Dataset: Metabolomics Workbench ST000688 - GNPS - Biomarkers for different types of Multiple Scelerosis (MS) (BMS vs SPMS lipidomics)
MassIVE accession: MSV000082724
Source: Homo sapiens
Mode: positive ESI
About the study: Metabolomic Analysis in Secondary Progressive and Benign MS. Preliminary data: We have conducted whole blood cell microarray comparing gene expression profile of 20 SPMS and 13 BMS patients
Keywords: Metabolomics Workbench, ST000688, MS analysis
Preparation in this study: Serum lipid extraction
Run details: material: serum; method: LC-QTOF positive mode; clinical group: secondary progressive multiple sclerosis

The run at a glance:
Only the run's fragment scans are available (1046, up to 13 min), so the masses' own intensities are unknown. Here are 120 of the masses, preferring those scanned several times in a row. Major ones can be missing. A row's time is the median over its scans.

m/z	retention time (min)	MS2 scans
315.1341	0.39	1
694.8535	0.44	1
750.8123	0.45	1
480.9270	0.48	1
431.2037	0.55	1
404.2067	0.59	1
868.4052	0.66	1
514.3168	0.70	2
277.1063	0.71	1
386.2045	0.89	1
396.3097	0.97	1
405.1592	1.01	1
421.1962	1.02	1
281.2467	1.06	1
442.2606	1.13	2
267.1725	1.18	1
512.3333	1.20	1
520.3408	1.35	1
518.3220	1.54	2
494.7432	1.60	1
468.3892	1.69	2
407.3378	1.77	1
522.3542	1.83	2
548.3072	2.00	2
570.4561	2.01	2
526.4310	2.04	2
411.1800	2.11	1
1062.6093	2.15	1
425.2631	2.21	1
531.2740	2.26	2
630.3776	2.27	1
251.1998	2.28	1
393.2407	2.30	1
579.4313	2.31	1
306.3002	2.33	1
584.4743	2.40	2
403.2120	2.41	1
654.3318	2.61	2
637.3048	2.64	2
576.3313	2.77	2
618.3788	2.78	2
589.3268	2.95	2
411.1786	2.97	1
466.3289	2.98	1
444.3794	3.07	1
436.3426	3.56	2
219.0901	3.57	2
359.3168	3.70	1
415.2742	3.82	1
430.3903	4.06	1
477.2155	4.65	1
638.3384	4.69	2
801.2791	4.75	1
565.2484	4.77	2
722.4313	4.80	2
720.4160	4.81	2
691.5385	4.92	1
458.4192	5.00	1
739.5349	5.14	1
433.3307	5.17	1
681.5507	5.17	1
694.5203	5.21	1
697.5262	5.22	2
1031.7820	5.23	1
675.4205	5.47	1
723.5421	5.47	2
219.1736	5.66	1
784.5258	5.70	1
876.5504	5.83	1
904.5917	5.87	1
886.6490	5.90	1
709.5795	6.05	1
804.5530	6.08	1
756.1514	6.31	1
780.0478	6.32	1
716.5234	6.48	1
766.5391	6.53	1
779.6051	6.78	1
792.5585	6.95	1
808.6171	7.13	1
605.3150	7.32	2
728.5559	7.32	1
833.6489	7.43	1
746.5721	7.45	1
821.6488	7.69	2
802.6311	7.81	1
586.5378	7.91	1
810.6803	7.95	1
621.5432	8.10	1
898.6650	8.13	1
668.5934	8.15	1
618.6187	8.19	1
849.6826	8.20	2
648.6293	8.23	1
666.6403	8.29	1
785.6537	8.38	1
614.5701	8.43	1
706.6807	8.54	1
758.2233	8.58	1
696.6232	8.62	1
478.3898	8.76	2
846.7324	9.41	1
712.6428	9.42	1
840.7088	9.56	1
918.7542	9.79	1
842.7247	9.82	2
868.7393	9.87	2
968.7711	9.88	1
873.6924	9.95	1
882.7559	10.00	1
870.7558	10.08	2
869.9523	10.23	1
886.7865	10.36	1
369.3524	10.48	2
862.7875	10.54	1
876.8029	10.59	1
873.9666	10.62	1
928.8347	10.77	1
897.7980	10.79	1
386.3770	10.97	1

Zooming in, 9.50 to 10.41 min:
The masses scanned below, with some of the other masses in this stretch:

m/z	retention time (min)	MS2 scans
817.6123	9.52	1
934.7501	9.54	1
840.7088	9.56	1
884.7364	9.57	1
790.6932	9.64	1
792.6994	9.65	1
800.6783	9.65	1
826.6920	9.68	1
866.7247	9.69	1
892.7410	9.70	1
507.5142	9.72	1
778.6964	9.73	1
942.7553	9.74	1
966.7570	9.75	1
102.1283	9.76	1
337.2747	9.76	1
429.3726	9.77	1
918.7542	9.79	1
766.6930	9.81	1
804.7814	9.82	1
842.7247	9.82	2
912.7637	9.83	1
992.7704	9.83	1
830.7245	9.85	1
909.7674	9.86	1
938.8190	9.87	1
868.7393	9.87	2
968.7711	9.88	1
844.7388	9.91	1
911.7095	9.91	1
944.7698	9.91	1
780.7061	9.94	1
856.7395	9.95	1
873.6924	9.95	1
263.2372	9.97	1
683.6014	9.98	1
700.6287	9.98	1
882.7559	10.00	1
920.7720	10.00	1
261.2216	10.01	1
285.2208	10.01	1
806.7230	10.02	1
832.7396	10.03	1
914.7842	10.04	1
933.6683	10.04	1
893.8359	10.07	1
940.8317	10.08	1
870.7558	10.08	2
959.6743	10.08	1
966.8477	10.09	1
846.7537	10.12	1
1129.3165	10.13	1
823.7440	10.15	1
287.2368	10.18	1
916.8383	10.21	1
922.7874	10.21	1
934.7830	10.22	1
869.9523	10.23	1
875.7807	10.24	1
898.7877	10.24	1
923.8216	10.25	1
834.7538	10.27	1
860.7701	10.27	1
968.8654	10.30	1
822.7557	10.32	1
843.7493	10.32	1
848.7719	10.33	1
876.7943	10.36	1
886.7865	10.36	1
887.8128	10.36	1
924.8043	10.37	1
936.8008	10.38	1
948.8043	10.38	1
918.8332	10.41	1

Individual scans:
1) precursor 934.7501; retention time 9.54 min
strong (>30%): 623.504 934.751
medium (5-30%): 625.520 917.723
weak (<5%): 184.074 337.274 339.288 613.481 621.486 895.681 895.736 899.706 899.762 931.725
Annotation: Likely formula C59H96O7 ([M+NH4]+, ion C59H100NO7+). Estimated probability 0.87. Likely class: Glycerolipids.
Peak formulas, by exact mass: 934.751 precursor | 917.723 C59H97O7+ loss of NH3 | 895.736 C57H99O7+ loss of C2HN | 625.520 C41H69O4+ | 623.504 C41H67O4+ | 621.486 C41H65O4+ | 613.481 C39H65O5+ | 339.288 C21H39O3+ | 337.274 C21H37O3+

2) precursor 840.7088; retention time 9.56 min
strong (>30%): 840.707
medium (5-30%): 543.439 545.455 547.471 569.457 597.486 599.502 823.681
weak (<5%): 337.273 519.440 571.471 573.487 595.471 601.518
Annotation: Level 3: TG 50:6 | C53H90O6 | [M+NH4]+. Only the total of carbons and double bonds is known.
Peak formulas, by exact mass: 840.707 precursor | 823.681 C53H91O6+ loss of NH3 | 601.518 C39H69O4+ | 599.502 C39H67O4+ | 597.486 C39H65O4+ | 595.471 C39H63O4+ | 573.487 C37H65O4+ | 571.471 C37H63O4+ | 569.457 C37H61O4+ | 547.471 C35H63O4+ | 545.455 C35H61O4+ | 543.439 C35H59O4+ | 519.440 C33H59O4+ | 337.273 C21H37O3+

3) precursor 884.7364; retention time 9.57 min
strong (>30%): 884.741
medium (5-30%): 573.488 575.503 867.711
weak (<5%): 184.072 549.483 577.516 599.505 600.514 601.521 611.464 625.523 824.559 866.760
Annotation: Tentative composition C55H98NO7+.
Peak formulas, by exact mass: 884.741 precursor | 867.711 C55H95O7+ loss of NH3 | 625.523 C41H69O4+ | 611.464 C39H63O5+ | 601.521 C39H69O4+ | 600.514 C35H70NO6+ | 599.505 C39H67O4+ | 577.516 C37H69O4+ | 575.503 C37H67O4+ | 573.488 C37H65O4+ | 549.483 C35H65O4+

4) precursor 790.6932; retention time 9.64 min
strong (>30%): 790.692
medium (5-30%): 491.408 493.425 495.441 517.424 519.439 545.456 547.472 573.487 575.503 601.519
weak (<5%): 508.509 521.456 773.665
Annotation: Level 3: TG 46:3 | C49H88O6 | [M+NH4]+. Sum composition; the individual chains are not resolved.
Peak formulas, by exact mass: 790.692 precursor | 773.665 C49H89O6+ loss of NH3 | 601.519 C39H69O4+ | 575.503 C37H67O4+ | 573.487 C37H65O4+ | 547.472 C35H63O4+ | 545.456 C35H61O4+ | 521.456 C33H61O4+ | 519.439 C33H59O4+ | 517.424 C33H57O4+ | 508.509 C33H66NO2+ | 495.441 C31H59O4+ | 493.425 C31H57O4+ | 491.408 C31H55O4+

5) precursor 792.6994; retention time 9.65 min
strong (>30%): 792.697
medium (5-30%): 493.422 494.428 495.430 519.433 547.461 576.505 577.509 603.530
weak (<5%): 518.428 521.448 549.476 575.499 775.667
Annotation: Tentative composition C49H92NO6+. The selected precursor is its M+2 isotope peak. Estimated probability 0.85.

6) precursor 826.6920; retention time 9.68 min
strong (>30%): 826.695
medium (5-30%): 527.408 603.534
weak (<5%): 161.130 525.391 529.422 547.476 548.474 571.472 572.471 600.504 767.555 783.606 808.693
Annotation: Tentative composition C52H92NO6+.
Peak formulas, by exact mass: 826.695 precursor | 603.534 C39H71O4+ | 572.471 C36H62NO4+ | 571.472 C37H63O4+ | 529.422 C34H57O4+ | 527.408 C34H55O4+ | 525.391 C34H53O4+

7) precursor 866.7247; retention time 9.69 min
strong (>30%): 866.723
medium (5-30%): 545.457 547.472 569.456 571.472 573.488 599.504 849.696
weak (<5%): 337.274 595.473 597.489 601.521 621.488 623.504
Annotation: triacylglycerol; TG 52:7; C55H92O6; [M+NH4]+. Sum composition; the individual chains are not resolved.
Peak formulas, by exact mass: 866.723 precursor | 849.696 C55H93O6+ loss of NH3 | 623.504 C41H67O4+ | 621.488 C41H65O4+ | 601.521 C39H69O4+ | 599.504 C39H67O4+ | 597.489 C39H65O4+ | 595.473 C39H63O4+ | 573.488 C37H65O4+ | 571.472 C37H63O4+ | 569.456 C37H61O4+ | 547.472 C35H63O4+ | 545.457 C35H61O4+ | 337.274 C21H37O3+

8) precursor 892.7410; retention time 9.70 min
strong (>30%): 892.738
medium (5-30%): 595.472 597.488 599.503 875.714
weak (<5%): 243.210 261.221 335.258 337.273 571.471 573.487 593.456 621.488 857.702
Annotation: triacylglycerol; TG 54:8; C57H94O6; [M+NH4]+.
Peak formulas, by exact mass: 892.738 precursor | 875.714 C57H95O6+ loss of NH3 | 857.702 C57H93O5+ loss of H2O + NH3 | 621.488 C41H65O4+ | 599.503 C39H67O4+ | 597.488 C39H65O4+ | 595.472 C39H63O4+ | 573.487 C37H65O4+ | 571.471 C37H63O4+ | 337.273 C21H37O3+ | 261.221 C18H29O+

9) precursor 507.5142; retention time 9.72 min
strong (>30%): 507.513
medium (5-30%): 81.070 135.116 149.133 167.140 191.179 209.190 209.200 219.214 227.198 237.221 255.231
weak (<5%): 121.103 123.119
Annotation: Fragments with one fitting formula: 149.133 C11H17+, 81.070 C6H9+.

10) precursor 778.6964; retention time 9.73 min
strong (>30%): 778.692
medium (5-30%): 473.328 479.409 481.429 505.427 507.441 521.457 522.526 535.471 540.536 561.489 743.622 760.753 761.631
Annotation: Ion formula C48H92NO6+; adduct and structure open. Estimated probability 1.00. Likely class: Glycerolipids.
Peak formulas, by exact mass: 778.692 precursor | 561.489 C36H65O4+ | 540.536 C34H70NO3+ | 535.471 C34H63O4+ | 522.526 C34H68NO2+ | 521.457 C33H61O4+ | 507.441 C32H59O4+ | 505.427 C32H57O4+ | 481.429 C30H57O4+ | 479.409 C30H55O4+

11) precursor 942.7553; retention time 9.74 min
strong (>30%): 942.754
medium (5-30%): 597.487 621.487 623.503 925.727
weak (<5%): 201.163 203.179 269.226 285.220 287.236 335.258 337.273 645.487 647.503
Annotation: Lipid: TG 58:11 (C61H96O6, [M+NH4]+).
Peak formulas, by exact mass: 942.754 precursor | 925.727 C61H97O6+ loss of NH3 | 647.503 C43H67O4+ | 645.487 C43H65O4+ | 623.503 C41H67O4+ | 621.487 C41H65O4+ | 597.487 C39H65O4+ | 337.273 C21H37O3+ | 335.258 C21H35O3+ | 287.236 C20H31O+ | 285.220 C20H29O+ | 269.226 C20H29+ | 203.179 C15H23+ | 201.163 C15H21+

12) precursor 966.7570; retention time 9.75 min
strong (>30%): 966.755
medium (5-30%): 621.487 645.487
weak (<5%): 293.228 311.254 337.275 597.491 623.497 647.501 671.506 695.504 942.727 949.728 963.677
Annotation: Lipid: TG 60:13 (C63H96O6, [M+NH4]+). Only the total of carbons and double bonds is known.
Peak formulas, by exact mass: 966.755 precursor | 949.728 C63H97O6+ loss of NH3 | 695.504 C47H67O4+ | 671.506 C45H67O4+ | 647.501 C43H67O4+ | 645.487 C43H65O4+ | 621.487 C41H65O4+ | 337.275 C21H37O3+ | 293.228 C22H29+

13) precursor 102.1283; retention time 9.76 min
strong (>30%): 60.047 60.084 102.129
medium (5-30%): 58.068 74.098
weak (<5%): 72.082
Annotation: Tentative composition C6H16N+.

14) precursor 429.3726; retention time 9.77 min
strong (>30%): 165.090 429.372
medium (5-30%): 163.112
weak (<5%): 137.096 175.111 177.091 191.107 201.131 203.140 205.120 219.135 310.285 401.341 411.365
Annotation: Ion formula C29H49O2+; adduct and structure open. Estimated probability 0.99. Likely class: Prenol lipids.
Peak formulas, by exact mass: 429.372 precursor | 411.365 C29H47O+ loss of H2O | 401.341 C27H45O2+ loss of C2H4 | 191.107 C12H15O2+ | 177.091 C11H13O2+ | 175.111 C12H15O+ | 165.090 C10H13O2+ | 163.112 C11H15O+ | 137.096 C9H13O+

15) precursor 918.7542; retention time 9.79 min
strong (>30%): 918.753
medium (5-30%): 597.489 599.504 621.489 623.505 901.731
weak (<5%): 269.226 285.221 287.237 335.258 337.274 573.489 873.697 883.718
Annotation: triacylglycerol; TG 56:9; C59H96O6; [M+NH4]+. Only the total of carbons and double bonds is known.
Peak formulas, by exact mass: 918.753 precursor | 901.731 C59H97O6+ loss of NH3 | 883.718 C59H95O5+ loss of H2O + NH3 | 873.697 C57H93O6+ loss of C2H7N | 623.505 C41H67O4+ | 621.489 C41H65O4+ | 599.504 C39H67O4+ | 597.489 C39H65O4+ | 573.489 C37H65O4+ | 337.274 C21H37O3+ | 335.258 C21H35O3+ | 287.237 C20H31O+ | 285.221 C20H29O+ | 269.226 C20H29+

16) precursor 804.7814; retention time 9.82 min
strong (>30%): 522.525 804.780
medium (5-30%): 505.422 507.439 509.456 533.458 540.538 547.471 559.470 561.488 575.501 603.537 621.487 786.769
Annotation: Tentative composition C52H102NO4+.

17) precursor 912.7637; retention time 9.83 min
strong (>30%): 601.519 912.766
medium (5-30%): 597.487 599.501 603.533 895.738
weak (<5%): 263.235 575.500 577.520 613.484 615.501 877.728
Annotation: Tentative composition C57H102NO7+.
Peak formulas, by exact mass: 912.766 precursor | 895.738 C57H99O7+ loss of NH3 | 877.728 C57H97O6+ loss of H2O + NH3 | 613.484 C39H65O5+ | 603.533 C39H71O4+ | 601.519 C39H69O4+ | 599.501 C39H67O4+ | 597.487 C39H65O4+ | 577.520 C37H69O4+ | 575.500 C37H67O4+

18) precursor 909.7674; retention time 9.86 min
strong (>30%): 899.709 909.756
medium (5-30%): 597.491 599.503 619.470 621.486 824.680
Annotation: Tentative composition C57H101N2O6+. Another ion of the same compound would help confirm this.

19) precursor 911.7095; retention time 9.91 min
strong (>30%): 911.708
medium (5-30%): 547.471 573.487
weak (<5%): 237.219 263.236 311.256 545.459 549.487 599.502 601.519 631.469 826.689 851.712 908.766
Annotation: Likely formula C58H96O6 ([M+Na]+, ion C58H96NaO6+). Estimated probability 0.73.
Peak formulas, by exact mass: 911.708 precursor | 545.459 C35H61O4+ | 237.219 C14H30NaO+

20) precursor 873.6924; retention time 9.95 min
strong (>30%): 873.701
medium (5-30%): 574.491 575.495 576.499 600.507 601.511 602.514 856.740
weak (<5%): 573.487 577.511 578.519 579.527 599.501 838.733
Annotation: Ion formula C55H94NaO6+; adduct and structure open. Another ion of the same compound would help confirm this.

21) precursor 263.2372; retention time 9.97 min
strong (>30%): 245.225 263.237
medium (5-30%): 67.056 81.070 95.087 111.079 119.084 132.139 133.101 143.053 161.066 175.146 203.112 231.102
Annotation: Precursor loses H2O to 245.225. Fragments with one fitting formula: 133.101 C10H13+, 81.070 C6H9+.

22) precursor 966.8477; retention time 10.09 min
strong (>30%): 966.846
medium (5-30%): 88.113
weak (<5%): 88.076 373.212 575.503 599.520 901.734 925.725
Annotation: Tentative composition C62H112NO6+. This scan alone may not settle the call. Estimated probability 0.72.
Peak formulas, by exact mass: 966.846 precursor | 575.503 C37H67O4+

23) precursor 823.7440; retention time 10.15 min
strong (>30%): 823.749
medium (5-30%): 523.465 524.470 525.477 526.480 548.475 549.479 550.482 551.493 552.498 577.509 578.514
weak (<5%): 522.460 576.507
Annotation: Tentative composition C50H99N2O6+. Estimated probability 0.58.
Peak formulas, by exact mass: 823.749 precursor | 578.514 C36H68NO4+ | 552.498 C34H66NO4+ | 550.482 C34H64NO4+ | 549.479 C30H65N2O6+ | 526.480 C32H64NO4+ | 524.470 C32H62NO4+

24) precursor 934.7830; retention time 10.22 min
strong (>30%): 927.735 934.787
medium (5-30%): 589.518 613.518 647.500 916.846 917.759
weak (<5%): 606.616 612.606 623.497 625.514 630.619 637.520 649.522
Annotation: Ion formula C60H104NO6+; adduct and structure open. Estimated probability 0.93. Likely class: Glycerolipids.
Peak formulas, by exact mass: 934.787 precursor | 917.759 C60H101O6+ loss of NH3 | 649.522 C43H69O4+ | 647.500 C43H67O4+ | 637.520 C42H69O4+ | 630.619 C42H80NO2+ | 625.514 C41H69O4+ | 613.518 C40H69O4+ | 612.606 C42H78NO+ | 606.616 C40H80NO2+ | 589.518 C38H69O4+

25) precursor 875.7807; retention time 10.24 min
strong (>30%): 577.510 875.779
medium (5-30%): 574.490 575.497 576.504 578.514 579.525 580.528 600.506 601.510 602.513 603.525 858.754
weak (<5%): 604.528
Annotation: Tentative composition C54H103N2O6+. Estimated probability 0.55.
Structure candidates for C54H99NO6 [M+NH4]+, most likely first: CCCCCC=CCC=CCCCCCCCC(=O)OC(COC(=O)CCCCCCCC=CCCCCCCCN)COC(=O)CCCCCCCCCCCCCCC (in silico), p=7% | CCCCCC=CCC=CCCCCCCCC(=O)OCC(COC(=O)CCCCCCCC=CCCCCCCCN)OC(=O)CCCCCCCCCCCCCCC (in silico), p=4% | something else, p=89%
Peak formulas, by exact mass: 875.779 precursor | 858.754 C54H100NO6+ loss of NH3 | 604.528 C38H70NO4+ | 602.513 C38H68NO4+ | 601.510 C34H69N2O6+ | 580.528 C36H70NO4+ | 578.514 C36H68NO4+ | 577.510 C32H69N2O6+ | 575.497 C32H67N2O6+

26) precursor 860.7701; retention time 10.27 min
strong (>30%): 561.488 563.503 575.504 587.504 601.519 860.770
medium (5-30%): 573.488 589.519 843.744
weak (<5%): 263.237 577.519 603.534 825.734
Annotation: [M+NH4]+ of TG 51:3, C54H98O6 (rule-based lipid annotation).
Peak formulas, by exact mass: 860.770 precursor | 843.744 C54H99O6+ loss of NH3 | 603.534 C39H71O4+ | 601.519 C39H69O4+ | 589.519 C38H69O4+ | 587.504 C38H67O4+ | 577.519 C37H69O4+ | 575.504 C37H67O4+ | 573.488 C37H65O4+ | 563.503 C36H67O4+ | 561.488 C36H65O4+ | 263.237 C18H31O+

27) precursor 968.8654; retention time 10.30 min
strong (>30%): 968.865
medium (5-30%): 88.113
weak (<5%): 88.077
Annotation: Tentative composition C62H114NO6+. Estimated probability 0.78.

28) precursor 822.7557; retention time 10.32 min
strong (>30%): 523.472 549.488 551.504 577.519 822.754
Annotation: triacylglycerol; TG 48:1; C51H96O6; [M+NH4]+. Sum composition; the individual chains are not resolved.
Peak formulas, by exact mass: 822.754 precursor | 577.519 C37H69O4+ | 551.504 C35H67O4+ | 549.488 C35H65O4+ | 523.472 C33H63O4+

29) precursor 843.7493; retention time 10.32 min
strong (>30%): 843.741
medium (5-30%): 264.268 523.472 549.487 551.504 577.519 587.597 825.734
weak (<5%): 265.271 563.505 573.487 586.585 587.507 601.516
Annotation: Comes out with scan 26, and together they fit one molecule, C54H98O6, as [M+NH4]+ there and [M+H]+ here. The ion is then C54H99O6+.
Peak formulas, by exact mass: 843.741 precursor | 825.734 C54H97O5+ loss of H2O | 601.516 C39H69O4+ | 587.507 C38H67O4+ | 577.519 C37H69O4+ | 573.487 C37H65O4+ | 563.505 C36H67O4+ | 551.504 C35H67O4+ | 549.487 C35H65O4+ | 523.472 C33H63O4+

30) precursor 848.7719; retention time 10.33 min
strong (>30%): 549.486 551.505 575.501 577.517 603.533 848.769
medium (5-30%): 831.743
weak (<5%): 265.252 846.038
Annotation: triacylglycerol; TG 50:2; C53H98O6; [M+NH4]+. Only the total of carbons and double bonds is known.
Peak formulas, by exact mass: 848.769 precursor | 831.743 C53H99O6+ loss of NH3 | 603.533 C39H71O4+ | 577.517 C37H69O4+ | 575.501 C37H67O4+ | 551.505 C35H67O4+ | 549.486 C35H65O4+ | 265.252 C18H33O+

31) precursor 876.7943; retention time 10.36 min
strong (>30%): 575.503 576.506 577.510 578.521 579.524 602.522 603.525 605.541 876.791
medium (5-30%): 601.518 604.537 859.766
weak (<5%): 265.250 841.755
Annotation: Level 4: C55H106NO6+.
Peak formulas, by exact mass: 876.791 precursor | 575.503 C37H67O4+

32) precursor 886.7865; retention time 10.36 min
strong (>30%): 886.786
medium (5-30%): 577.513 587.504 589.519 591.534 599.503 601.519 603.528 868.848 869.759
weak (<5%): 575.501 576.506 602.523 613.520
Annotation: Level 3: TG 53:4 | C56H100O6 | [M+NH4]+. Sum composition; the individual chains are not resolved.
Peak formulas, by exact mass: 886.786 precursor | 869.759 C56H101O6+ loss of NH3 | 613.520 C40H69O4+ | 601.519 C39H69O4+ | 599.503 C39H67O4+ | 591.534 C38H71O4+ | 589.519 C38H69O4+ | 587.504 C38H67O4+ | 575.501 C37H67O4+

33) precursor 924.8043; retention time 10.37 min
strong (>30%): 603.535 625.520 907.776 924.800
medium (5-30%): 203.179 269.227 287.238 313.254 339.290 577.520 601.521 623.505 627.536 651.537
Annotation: Level 3: TG 56:6 | C59H102O6 | [M+NH4]+.
Peak formulas, by exact mass: 924.800 precursor | 907.776 C59H103O6+ loss of NH3 | 651.537 C43H71O4+ | 627.536 C41H71O4+ | 625.520 C41H69O4+ | 623.505 C41H67O4+ | 603.535 C39H71O4+ | 601.521 C39H69O4+ | 577.520 C37H69O4+ | 339.290 C21H39O3+ | 313.254 C22H33O+ | 287.238 C20H31O+ | 269.227 C20H29+ | 203.179 C15H23+

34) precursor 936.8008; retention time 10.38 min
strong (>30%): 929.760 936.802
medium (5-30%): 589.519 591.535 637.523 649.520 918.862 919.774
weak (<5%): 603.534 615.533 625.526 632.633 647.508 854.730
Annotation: triacylglycerol; TG 57:7; C60H102O6; [M+NH4]+.
Peak formulas, by exact mass: 936.802 precursor | 919.774 C60H103O6+ loss of NH3 | 854.730 C54H96NO6+ loss of C6H10 | 649.520 C43H69O4+ | 637.523 C42H69O4+ | 632.633 C42H82NO2+ | 615.533 C40H71O4+ | 603.534 C39H71O4+ | 591.535 C38H71O4+ | 589.519 C38H69O4+

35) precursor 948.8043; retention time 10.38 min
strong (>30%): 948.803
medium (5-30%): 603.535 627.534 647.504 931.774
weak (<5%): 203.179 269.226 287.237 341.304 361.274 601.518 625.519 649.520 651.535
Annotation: Lipid: TG 58:8 (C61H102O6, [M+NH4]+).
Peak formulas, by exact mass: 948.803 precursor | 931.774 C61H103O6+ loss of NH3 | 651.535 C43H71O4+ | 649.520 C43H69O4+ | 647.504 C43H67O4+ | 627.534 C41H71O4+ | 625.519 C41H69O4+ | 603.535 C39H71O4+ | 601.518 C39H69O4+ | 361.274 C23H37O3+ | 341.304 C21H41O3+ | 287.237 C20H31O+ | 269.226 C20H29+ | 203.179 C15H23+

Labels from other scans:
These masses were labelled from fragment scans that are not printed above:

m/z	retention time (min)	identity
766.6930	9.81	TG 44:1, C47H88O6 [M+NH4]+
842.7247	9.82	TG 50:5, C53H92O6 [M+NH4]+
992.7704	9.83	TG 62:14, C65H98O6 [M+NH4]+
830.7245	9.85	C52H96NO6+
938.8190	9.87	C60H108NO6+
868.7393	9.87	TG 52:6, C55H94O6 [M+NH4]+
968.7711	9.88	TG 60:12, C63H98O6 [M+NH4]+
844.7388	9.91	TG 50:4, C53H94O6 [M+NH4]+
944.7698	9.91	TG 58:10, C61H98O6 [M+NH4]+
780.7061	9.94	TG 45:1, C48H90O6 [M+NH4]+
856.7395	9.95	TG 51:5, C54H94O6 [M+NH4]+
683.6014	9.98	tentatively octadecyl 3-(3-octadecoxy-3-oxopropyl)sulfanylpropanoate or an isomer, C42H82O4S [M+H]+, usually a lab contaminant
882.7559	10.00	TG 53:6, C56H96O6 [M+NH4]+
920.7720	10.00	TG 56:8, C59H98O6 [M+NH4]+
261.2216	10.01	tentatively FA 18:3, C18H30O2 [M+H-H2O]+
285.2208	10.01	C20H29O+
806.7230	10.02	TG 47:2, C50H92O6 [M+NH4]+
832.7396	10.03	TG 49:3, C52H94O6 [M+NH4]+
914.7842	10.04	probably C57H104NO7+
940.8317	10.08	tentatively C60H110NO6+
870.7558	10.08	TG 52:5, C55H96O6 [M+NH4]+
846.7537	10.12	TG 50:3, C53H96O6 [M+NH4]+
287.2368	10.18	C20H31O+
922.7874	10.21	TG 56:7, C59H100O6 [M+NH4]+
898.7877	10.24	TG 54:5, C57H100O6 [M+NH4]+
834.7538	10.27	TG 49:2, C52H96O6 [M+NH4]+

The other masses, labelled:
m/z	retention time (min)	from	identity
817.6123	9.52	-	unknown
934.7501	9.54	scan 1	probably C59H96O7 [M+NH4]+
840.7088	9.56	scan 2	TG 50:6, C53H90O6 [M+NH4]+
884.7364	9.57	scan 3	tentatively C55H98NO7+
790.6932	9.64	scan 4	TG 46:3, C49H88O6 [M+NH4]+
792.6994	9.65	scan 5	perhaps an isotope peak of C49H92NO6+
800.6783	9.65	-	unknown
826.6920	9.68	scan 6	tentatively C52H92NO6+
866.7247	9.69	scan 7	TG 52:7, C55H92O6 [M+NH4]+
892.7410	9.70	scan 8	TG 54:8, C57H94O6 [M+NH4]+
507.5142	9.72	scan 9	unknown
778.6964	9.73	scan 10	C48H92NO6+
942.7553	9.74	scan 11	TG 58:11, C61H96O6 [M+NH4]+
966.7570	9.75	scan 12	TG 60:13, C63H96O6 [M+NH4]+
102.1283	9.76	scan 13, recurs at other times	tentatively C6H16N+ (perhaps background, or a peak's tail)
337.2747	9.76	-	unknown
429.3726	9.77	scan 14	C29H49O2+
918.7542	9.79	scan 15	TG 56:9, C59H96O6 [M+NH4]+
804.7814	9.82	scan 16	tentatively C52H102NO4+
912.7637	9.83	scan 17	tentatively C57H102NO7+
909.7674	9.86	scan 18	tentatively C57H101N2O6+
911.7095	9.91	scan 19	probably C58H96O6 [M+Na]+
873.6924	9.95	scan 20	probably C55H94NaO6+
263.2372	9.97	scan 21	unknown
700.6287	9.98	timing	probably [M+NH4]+ of the molecule that gives 683.6014 (C42H82O4S), usually a lab contaminant
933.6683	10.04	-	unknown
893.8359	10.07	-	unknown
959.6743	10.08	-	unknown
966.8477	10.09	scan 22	tentatively C62H112NO6+
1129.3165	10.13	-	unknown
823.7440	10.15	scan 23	tentatively C50H99N2O6+
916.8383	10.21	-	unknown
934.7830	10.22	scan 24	C60H104NO6+
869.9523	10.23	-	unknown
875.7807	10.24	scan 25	tentatively C54H103N2O6+
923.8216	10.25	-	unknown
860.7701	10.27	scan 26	TG 51:3, C54H98O6 [M+NH4]+
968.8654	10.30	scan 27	tentatively C62H114NO6+
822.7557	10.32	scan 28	TG 48:1, C51H96O6 [M+NH4]+
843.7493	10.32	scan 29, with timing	probably [M+H]+ of the molecule that gives 860.7701 (TG 51:3)
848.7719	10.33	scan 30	TG 50:2, C53H98O6 [M+NH4]+
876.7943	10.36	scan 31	C55H106NO6+
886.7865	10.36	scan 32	TG 53:4, C56H100O6 [M+NH4]+
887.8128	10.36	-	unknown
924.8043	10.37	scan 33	TG 56:6, C59H102O6 [M+NH4]+
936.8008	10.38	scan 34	TG 57:7, C60H102O6 [M+NH4]+
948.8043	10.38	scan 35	TG 58:8, C61H102O6 [M+NH4]+
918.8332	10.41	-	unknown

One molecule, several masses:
- At 9.98 min, 2 masses probably come from one molecule, tentatively octadecyl 3-(3-octadecoxy-3-oxopropyl)sulfanylpropanoate or an isomer (C42H82O4S), usually a lab contaminant: 683.6014 [M+H]+ and 700.6287 [M+NH4]+.
- At 10.27 min, 2 masses probably come from one molecule, TG 51:3 (C54H98O6): 860.7701 [M+NH4]+ and 843.7493 [M+H]+.